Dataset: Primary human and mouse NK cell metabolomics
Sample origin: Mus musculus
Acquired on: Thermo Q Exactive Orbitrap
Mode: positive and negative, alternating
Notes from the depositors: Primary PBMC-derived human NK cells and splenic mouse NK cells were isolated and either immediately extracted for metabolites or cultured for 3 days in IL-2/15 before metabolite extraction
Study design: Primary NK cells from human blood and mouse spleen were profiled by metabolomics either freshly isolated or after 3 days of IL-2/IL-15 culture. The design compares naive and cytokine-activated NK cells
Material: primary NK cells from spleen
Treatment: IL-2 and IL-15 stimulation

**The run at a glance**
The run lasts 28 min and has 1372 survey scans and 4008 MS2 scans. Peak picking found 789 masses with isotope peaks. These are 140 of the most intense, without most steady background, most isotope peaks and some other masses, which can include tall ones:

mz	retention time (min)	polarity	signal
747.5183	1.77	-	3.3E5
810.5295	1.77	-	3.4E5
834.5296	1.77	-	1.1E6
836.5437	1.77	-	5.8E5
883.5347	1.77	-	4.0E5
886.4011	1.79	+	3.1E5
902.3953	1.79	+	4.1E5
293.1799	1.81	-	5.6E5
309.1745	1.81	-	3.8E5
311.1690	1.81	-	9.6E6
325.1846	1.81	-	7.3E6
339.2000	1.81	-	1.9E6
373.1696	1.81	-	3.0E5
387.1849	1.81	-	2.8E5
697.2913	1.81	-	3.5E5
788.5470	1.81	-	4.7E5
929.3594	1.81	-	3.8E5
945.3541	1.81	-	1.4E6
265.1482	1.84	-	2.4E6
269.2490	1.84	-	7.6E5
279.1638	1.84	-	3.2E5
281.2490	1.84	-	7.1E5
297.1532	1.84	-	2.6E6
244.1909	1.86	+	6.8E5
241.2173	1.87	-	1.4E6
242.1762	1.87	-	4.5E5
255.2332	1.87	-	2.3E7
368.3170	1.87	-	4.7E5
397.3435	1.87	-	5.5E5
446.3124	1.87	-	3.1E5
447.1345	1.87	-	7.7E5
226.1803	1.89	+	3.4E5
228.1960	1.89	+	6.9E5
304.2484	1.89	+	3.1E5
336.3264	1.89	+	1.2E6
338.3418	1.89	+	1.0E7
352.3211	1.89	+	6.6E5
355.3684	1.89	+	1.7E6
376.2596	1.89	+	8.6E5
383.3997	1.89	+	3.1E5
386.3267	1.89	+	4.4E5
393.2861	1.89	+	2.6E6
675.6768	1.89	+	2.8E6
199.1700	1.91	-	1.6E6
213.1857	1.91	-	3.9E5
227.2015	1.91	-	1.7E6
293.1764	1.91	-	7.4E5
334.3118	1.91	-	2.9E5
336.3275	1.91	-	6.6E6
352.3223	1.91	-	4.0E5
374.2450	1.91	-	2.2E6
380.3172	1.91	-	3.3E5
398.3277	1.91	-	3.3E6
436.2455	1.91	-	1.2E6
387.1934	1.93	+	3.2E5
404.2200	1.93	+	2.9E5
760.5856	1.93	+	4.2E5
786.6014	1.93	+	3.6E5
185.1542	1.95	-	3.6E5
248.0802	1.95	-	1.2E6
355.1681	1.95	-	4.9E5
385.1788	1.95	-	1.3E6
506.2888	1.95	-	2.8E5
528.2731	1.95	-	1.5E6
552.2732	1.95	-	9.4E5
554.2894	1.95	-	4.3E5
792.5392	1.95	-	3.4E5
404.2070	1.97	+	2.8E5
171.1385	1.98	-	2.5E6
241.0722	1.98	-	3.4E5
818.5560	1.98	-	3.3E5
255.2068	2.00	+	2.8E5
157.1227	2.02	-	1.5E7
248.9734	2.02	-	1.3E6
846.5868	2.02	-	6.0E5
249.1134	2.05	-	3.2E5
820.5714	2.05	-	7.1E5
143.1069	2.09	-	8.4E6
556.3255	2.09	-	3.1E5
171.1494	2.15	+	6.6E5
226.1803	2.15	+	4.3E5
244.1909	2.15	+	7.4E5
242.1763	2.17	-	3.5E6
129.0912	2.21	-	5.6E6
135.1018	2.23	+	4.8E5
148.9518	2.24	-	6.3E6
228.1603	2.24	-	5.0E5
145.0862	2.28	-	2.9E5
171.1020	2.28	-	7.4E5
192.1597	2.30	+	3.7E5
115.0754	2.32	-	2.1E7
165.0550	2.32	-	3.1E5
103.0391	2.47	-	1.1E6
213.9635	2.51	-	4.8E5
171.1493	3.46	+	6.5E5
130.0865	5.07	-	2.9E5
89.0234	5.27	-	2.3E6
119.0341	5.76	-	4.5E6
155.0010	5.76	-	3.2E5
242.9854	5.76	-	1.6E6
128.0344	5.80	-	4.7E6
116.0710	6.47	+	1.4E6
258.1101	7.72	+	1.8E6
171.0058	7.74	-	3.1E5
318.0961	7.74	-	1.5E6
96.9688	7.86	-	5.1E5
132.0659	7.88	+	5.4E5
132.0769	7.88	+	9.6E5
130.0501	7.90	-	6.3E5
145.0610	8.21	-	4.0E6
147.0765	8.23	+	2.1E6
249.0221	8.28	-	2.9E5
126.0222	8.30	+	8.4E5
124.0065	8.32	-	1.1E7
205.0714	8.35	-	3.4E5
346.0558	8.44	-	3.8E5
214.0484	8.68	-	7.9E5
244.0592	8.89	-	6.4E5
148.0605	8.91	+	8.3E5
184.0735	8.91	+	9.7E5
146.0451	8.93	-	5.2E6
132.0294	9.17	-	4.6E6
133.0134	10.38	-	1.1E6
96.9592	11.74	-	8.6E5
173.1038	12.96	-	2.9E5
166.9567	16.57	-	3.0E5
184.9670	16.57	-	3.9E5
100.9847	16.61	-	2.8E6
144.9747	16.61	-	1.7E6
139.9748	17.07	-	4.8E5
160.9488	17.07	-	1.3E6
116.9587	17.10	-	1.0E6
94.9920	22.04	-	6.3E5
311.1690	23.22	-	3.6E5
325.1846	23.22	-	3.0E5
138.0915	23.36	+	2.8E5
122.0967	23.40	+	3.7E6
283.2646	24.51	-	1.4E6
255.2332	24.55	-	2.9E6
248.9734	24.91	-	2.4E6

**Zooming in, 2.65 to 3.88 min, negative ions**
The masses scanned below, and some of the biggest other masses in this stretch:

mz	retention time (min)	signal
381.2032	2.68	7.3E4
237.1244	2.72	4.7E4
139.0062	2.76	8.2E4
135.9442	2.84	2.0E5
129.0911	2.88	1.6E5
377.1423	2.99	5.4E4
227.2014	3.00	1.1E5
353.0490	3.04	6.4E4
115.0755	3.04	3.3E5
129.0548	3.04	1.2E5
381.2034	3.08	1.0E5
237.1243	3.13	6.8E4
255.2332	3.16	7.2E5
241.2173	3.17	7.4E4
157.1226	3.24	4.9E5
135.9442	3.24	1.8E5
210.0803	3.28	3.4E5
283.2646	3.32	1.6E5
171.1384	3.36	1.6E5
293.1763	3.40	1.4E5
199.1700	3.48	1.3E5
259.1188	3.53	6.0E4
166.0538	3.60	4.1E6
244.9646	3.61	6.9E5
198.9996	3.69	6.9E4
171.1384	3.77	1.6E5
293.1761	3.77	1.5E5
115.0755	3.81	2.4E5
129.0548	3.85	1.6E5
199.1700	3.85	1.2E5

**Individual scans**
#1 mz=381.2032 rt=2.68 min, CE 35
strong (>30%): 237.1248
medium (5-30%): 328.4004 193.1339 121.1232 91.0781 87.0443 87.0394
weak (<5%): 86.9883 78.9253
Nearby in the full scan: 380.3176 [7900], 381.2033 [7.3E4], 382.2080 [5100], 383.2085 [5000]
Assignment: By mass alone: 91.0781 C4H11O2-, 87.0443 C4H7O2-. Candidate ion formulas, none certain: C19H29N2O6-, score 0.17. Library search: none.

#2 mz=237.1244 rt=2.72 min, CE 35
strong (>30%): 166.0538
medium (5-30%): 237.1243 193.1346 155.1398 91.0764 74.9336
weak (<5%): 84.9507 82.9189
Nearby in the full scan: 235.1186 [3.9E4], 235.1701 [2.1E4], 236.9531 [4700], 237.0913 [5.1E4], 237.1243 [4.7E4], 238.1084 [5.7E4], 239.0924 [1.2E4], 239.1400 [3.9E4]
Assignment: Candidate ion formulas, none certain: C12H17N2O3-, score 0.76. The first would be C12H18N2O3 as [M-H]-. Assuming C12H17N2O3-: fragment formulas: 193.1346 C11H17N2O-, 91.0764 C4H11O2-. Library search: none. The spectrum may be mixed.

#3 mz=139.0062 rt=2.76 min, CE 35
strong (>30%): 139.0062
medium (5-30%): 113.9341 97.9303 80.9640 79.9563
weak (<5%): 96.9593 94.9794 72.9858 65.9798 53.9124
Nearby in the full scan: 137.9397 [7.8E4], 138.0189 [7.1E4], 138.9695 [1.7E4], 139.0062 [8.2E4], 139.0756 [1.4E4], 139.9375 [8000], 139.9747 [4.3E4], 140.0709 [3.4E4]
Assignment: Reads as inorganic or metal-containing ion. (p = 0.80)

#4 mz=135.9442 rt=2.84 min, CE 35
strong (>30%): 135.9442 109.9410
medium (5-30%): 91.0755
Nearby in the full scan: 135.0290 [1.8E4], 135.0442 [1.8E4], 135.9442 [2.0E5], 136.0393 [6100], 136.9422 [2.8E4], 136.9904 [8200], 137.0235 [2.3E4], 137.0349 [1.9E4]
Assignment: Reads as inorganic or metal-containing ion. (p = 0.65)

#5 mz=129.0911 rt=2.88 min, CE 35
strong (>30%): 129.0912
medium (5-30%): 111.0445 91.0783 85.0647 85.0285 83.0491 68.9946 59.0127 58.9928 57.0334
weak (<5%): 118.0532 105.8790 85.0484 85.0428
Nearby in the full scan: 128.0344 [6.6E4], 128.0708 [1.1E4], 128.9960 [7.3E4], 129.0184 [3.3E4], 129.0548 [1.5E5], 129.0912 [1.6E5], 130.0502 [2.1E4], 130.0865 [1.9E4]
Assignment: Ion C7H13O2-, likely [M-H]- of C7H14O2; structure open. (p = 0.96) The spectrum may be mixed.
Structure candidates for C7H14O2 [M-H]-, most likely first:
  19% 5-methylhexanoic acid, CC(C)CCCC(=O)O
  13% CCC(C)CCC(=O)O
  7% Heptanoate, CCCCCCC(=O)O
  3% CCCC(C)CC(=O)O
  3% 3,4-dimethyl valeric acid, CC(C)C(C)CC(=O)O
  55% other
Peak assignments:
  57.0334 C3H5O- (C4H8O lost)
  59.0127 C2H3O2- (C5H10 lost)
  83.0491 C5H7O- (C2H6O lost)
  85.0285 C4H5O2- (C3H8 lost)
  85.0647 C5H9O- (C2H4O lost)
  91.0783 C4H11O2- (C3H2 lost)
  129.0912 precursor

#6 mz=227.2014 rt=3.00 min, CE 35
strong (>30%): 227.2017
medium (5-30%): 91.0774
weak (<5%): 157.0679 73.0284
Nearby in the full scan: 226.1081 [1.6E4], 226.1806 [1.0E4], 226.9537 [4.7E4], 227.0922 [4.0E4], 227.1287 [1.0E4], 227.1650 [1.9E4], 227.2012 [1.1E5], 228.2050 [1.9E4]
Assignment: Best ion formula, uncertain: C14H27O2-. (p = 0.51) The spectrum may be mixed.
Peak assignments:
  73.0284 C3H5O2-
  91.0774 C4H11O2-
  227.2017 precursor

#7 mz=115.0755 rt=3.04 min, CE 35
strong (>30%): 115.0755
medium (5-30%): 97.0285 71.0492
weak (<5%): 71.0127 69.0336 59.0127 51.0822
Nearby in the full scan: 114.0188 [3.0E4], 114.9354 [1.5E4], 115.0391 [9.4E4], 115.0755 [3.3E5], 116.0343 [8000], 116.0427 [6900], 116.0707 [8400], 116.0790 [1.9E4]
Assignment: Losses from the precursor: C4H8 to 59.0127. Candidate ion formulas, none certain: C6H11O2-, score 0.67. The first would be C6H12O2 as [M-H]-. Assuming C6H11O2-: fragment formulas: 71.0492 C4H7O-, 71.0127 C3H3O2-, 69.0336 C4H5O-, 59.0127 C2H3O2-. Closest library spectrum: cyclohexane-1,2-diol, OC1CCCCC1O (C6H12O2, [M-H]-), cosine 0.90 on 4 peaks; too weak to name it.

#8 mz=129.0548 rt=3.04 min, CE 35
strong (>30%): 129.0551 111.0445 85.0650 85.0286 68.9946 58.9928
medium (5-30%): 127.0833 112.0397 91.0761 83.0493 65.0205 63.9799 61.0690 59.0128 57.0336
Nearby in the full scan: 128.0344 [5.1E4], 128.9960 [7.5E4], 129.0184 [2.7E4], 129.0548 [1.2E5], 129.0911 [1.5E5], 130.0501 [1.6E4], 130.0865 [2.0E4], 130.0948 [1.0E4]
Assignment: Best ion formula, uncertain: C6H9O3-. (p = 0.77) The spectrum may be mixed.
Peak assignments:
  57.0336 C3H5O- (C3H4O2 lost)
  59.0128 C2H3O2- (C4H6O lost)
  83.0493 C5H7O- (CH2O2 lost)
  85.0286 C4H5O2- (C2H4O lost)
  85.0650 C5H9O- (CO2 lost)
  111.0445 C6H7O2- (H2O lost)
  129.0551 precursor

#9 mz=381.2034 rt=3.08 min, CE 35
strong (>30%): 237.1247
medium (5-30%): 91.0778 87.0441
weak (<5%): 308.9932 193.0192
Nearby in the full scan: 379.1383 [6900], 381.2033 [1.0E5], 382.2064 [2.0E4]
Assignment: By mass alone: 91.0778 C4H11O2-, 87.0441 C4H7O2-. Candidate ion formulas, none certain: C19H29N2O6-, score 0.32. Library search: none.

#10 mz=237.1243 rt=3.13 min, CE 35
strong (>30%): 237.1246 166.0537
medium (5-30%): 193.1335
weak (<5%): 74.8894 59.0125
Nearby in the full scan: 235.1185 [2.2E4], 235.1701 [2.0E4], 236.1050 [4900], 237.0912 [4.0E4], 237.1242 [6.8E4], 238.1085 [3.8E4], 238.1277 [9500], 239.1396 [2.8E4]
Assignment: Ion C12H17N2O3-, likely [M-H]- of C12H18N2O3; structure open.

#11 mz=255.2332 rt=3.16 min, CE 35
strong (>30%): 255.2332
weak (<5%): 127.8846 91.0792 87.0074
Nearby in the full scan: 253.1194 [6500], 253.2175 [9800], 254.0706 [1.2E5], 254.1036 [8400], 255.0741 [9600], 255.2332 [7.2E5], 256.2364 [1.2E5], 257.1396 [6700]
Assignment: Best ion formula, uncertain: C16H31O2-.

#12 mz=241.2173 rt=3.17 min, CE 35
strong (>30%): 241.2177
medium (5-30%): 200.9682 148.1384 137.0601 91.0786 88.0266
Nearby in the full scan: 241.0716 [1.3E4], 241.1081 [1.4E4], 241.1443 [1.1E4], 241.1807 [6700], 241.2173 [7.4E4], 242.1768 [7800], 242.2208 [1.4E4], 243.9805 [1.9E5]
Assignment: Best ion formula, uncertain: C15H29O2-.

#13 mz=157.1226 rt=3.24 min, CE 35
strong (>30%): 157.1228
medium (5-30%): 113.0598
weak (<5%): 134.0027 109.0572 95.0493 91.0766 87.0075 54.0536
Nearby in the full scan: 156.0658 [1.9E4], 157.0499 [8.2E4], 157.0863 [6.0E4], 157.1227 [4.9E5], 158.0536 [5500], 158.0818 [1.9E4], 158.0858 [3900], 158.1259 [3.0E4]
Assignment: Candidate ion formulas, none certain: C9H17O2-, score 0.65. The first would be C9H18O2 as [M-H]-. Assuming C9H17O2-: fragment formulas: 113.0598 C6H9O2-, 95.0493 C6H7O-, 91.0766 C4H11O2-. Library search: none.

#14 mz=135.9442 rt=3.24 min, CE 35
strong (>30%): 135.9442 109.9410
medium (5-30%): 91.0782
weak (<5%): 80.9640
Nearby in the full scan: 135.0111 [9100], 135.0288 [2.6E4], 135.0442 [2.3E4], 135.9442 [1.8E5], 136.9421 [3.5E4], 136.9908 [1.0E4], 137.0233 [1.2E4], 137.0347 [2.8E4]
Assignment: Reads as inorganic or metal-containing ion. (p = 0.65)

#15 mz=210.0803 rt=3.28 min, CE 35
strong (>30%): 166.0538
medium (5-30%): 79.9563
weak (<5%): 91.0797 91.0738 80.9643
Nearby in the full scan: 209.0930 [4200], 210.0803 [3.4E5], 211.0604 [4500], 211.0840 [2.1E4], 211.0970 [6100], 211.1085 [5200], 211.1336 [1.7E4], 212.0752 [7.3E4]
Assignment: Candidate ion formulas, none certain: C7H16NO4S-, score 0.67. The first would be C7H17NO4S as [M-H]-. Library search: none.

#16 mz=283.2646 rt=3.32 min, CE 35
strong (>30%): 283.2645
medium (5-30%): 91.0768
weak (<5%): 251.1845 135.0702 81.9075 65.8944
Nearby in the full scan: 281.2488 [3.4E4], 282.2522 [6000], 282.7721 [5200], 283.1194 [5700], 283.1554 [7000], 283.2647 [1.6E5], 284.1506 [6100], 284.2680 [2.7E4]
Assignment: Best ion formula, uncertain: C18H35O2-.

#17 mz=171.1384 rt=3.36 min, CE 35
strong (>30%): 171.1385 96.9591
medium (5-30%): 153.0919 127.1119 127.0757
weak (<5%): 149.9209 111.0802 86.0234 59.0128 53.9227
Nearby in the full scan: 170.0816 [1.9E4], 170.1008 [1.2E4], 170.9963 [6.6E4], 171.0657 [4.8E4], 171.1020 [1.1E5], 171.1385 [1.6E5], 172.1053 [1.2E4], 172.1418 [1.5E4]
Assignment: Ion C10H19O2-, likely [M-H]- of C10H20O2; structure open. The spectrum may be mixed.

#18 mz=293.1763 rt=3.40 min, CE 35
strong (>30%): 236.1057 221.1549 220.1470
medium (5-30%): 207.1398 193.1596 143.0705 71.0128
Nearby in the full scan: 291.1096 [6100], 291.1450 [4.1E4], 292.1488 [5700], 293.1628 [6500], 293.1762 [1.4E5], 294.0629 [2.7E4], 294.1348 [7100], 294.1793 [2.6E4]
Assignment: [M-H]- of C17H26O4; a weak lead is CC(C)(C)C1=CC(O)(CCC(=O)O)C=C(C(C)(C)C)C1=O or something close to it. (p = 0.51).
Structure candidates for C17H26O4 [M-H]-, most likely first:
  34% CC(C)(C)C1=CC(O)(CCC(=O)O)C=C(C(C)(C)C)C1=O
  10% 2-(3,5-ditert-butyl-4-hydroxyphenoxy)propanoic acid, CC(Oc1cc(C(C)(C)C)c(O)c(C(C)(C)C)c1)C(=O)O
  56% other
Peak assignments:
  71.0128 C3H3O2-
  143.0705 C7H11O3-
  193.1596 C13H21O-
  207.1398 C13H19O2- (C4H6O2 lost)
  221.1549 C14H21O2- (C3H4O2 lost)

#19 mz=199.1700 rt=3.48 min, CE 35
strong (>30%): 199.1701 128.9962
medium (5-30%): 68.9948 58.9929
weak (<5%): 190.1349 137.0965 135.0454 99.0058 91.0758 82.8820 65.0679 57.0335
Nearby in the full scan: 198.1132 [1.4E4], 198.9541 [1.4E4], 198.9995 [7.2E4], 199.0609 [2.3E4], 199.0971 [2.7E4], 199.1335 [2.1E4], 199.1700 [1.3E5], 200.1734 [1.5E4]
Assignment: By mass alone: 91.0758 C4H11O2-, 57.0335 C3H5O-. No confident formula. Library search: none. The spectrum may be mixed.

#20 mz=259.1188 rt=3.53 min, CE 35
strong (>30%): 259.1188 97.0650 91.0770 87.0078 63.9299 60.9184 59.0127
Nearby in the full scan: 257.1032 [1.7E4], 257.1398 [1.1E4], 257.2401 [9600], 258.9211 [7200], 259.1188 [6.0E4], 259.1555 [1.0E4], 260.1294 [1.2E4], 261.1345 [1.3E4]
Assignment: Best ion formula, uncertain: C12H19O6-. The call may need more than this one scan. (p = 0.71).
Peak assignments:
  59.0127 C2H3O2-
  87.0078 C3H3O3-
  91.0770 C4H11O2-
  97.0650 C6H9O-
  259.1188 precursor

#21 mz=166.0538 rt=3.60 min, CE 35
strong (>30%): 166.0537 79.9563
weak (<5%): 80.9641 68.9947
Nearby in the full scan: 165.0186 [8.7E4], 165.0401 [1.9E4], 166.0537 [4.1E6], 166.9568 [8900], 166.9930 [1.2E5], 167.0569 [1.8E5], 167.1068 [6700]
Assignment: Reads as inorganic or metal-containing ion. A better scan would help confirm this. (p = 0.78)

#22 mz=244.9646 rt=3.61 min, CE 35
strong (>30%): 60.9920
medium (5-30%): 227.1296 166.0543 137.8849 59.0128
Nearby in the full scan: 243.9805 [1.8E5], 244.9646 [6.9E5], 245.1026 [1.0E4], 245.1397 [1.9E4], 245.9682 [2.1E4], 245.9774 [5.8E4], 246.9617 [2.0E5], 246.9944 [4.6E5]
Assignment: Candidate ion formulas, none certain: C4H7O8P2-, score 0.12. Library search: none.

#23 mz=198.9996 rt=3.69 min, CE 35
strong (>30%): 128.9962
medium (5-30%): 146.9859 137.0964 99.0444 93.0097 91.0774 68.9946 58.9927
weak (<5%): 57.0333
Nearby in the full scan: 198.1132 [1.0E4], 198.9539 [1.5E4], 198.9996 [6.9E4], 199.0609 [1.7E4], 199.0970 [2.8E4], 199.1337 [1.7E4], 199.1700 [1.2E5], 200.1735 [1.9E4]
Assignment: Candidate ion formulas, none certain: C4H8O7P-, score 0.11. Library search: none. The spectrum may be mixed.

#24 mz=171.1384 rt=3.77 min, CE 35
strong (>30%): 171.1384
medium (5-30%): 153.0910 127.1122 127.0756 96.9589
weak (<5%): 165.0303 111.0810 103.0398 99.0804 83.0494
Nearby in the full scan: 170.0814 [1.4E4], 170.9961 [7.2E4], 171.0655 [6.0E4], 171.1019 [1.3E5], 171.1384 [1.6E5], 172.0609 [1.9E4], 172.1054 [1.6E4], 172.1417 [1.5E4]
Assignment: Best ion formula, uncertain: C10H19O2-. The spectrum may be mixed.

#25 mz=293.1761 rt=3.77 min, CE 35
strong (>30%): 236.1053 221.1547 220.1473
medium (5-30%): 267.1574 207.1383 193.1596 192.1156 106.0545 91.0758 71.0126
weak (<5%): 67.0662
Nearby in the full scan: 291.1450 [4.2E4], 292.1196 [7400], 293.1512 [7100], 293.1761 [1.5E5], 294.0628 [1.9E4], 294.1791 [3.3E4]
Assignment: [M-H]- of C17H26O4; a weak lead is CC(C)(C)C1=CC(O)(CCC(=O)O)C=C(C(C)(C)C)C1=O or something close to it. (p = 0.51).
Structure candidates for C17H26O4 [M-H]-, most likely first:
  34% CC(C)(C)C1=CC(O)(CCC(=O)O)C=C(C(C)(C)C)C1=O
  10% 2-(3,5-ditert-butyl-4-hydroxyphenoxy)propanoic acid, CC(Oc1cc(C(C)(C)C)c(O)c(C(C)(C)C)c1)C(=O)O
  56% other
Peak assignments:
  71.0126 C3H3O2-
  91.0758 C4H11O2-
  193.1596 C13H21O-
  207.1383 C13H19O2- (C4H6O2 lost)
  221.1547 C14H21O2- (C3H4O2 lost)

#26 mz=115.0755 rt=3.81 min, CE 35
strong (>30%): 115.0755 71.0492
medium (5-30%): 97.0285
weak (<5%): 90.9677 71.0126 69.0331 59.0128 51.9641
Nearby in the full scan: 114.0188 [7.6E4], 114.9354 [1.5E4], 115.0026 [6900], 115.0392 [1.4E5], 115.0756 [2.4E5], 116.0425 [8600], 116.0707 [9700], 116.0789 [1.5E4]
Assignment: Losses from the precursor: C4H8 to 59.0128. By mass alone: 71.0126 C3H3O2-, 59.0128 C2H3O2-. No confident formula. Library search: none.

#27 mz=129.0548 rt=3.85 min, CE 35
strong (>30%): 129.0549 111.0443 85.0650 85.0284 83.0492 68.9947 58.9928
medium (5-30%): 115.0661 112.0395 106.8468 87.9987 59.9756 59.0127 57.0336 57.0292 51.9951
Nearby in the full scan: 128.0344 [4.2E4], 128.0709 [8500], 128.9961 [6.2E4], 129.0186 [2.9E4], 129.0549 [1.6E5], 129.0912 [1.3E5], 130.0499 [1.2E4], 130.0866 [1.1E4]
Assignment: Best ion formula, uncertain: C6H9O3-. (p = 0.77) The spectrum may be mixed.
Peak assignments:
  57.0336 C3H5O- (C3H4O2 lost)
  59.0127 C2H3O2- (C4H6O lost)
  83.0492 C5H7O- (CH2O2 lost)
  85.0284 C4H5O2- (C2H4O lost)
  85.0650 C5H9O- (CO2 lost)
  111.0443 C6H7O2- (H2O lost)
  129.0549 precursor

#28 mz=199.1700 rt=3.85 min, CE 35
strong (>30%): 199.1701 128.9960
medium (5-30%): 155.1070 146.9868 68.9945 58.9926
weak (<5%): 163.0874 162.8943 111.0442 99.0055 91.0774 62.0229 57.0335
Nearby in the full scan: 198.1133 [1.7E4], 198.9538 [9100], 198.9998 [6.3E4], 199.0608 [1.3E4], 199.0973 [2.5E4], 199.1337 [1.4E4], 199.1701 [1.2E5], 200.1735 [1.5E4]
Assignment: By mass alone: 91.0774 C4H11O2-, 57.0335 C3H5O-. No confident formula. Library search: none. The spectrum may be mixed.

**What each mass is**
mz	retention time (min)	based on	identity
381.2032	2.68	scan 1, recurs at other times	not assigned (perhaps background, or a peak's tail)
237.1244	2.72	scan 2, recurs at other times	not assigned (perhaps background, or a peak's tail)
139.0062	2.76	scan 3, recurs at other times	probably an inorganic or metal-containing ion (perhaps background, or a peak's tail)
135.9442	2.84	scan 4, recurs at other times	probably an inorganic or metal-containing ion (perhaps background, or a peak's tail)
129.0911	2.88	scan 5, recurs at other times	probably C7H14O2 [M-H]- (the spectrum may be mixed) (perhaps background, or a peak's tail)
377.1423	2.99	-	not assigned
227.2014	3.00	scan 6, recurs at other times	tentatively C14H27O2- (the spectrum may be mixed) (perhaps background, or a peak's tail)
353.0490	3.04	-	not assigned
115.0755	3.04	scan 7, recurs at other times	not assigned (perhaps background, or a peak's tail)
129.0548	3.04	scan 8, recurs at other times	tentatively C6H9O3- (the spectrum may be mixed) (perhaps background, or a peak's tail)
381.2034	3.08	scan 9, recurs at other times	not assigned (perhaps background, or a peak's tail)
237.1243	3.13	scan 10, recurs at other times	probably C12H18N2O3 [M-H]- (perhaps background, or a peak's tail)
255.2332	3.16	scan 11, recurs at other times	tentatively C16H31O2- (perhaps background, or a peak's tail)
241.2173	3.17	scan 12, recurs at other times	tentatively C15H29O2- (perhaps background, or a peak's tail)
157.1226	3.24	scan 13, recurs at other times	not assigned (perhaps background, or a peak's tail)
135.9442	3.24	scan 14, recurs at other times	probably an inorganic or metal-containing ion (perhaps background, or a peak's tail)
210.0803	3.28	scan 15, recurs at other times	not assigned (perhaps background, or a peak's tail)
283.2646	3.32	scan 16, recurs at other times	tentatively C18H35O2- (perhaps background, or a peak's tail)
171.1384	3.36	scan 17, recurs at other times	probably C10H20O2 [M-H]- (the spectrum may be mixed) (perhaps background, or a peak's tail)
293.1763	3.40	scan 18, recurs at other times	tentatively CC(C)(C)C1=CC(O)(CCC(=O)O)C=C(C(C)(C)C)C1=O or an isomer, C17H26O4 [M-H]-, usually a lab contaminant (perhaps background, or a peak's tail)
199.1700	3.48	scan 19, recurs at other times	not assigned (perhaps background, or a peak's tail)
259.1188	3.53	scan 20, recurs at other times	tentatively C12H19O6- (perhaps background, or a peak's tail)
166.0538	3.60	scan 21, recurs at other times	probably an inorganic or metal-containing ion (perhaps background, or a peak's tail)
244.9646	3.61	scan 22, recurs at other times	not assigned (perhaps background, or a peak's tail)
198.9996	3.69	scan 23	not assigned
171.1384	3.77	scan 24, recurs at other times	tentatively C10H19O2- (the spectrum may be mixed) (perhaps background, or a peak's tail)
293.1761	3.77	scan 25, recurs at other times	tentatively CC(C)(C)C1=CC(O)(CCC(=O)O)C=C(C(C)(C)C)C1=O or an isomer, C17H26O4 [M-H]-, usually a lab contaminant (perhaps background, or a peak's tail)
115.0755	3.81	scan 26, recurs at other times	not assigned (perhaps background, or a peak's tail)
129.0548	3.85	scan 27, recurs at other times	tentatively C6H9O3- (the spectrum may be mixed) (perhaps background, or a peak's tail)
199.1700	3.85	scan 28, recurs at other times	not assigned (perhaps background, or a peak's tail)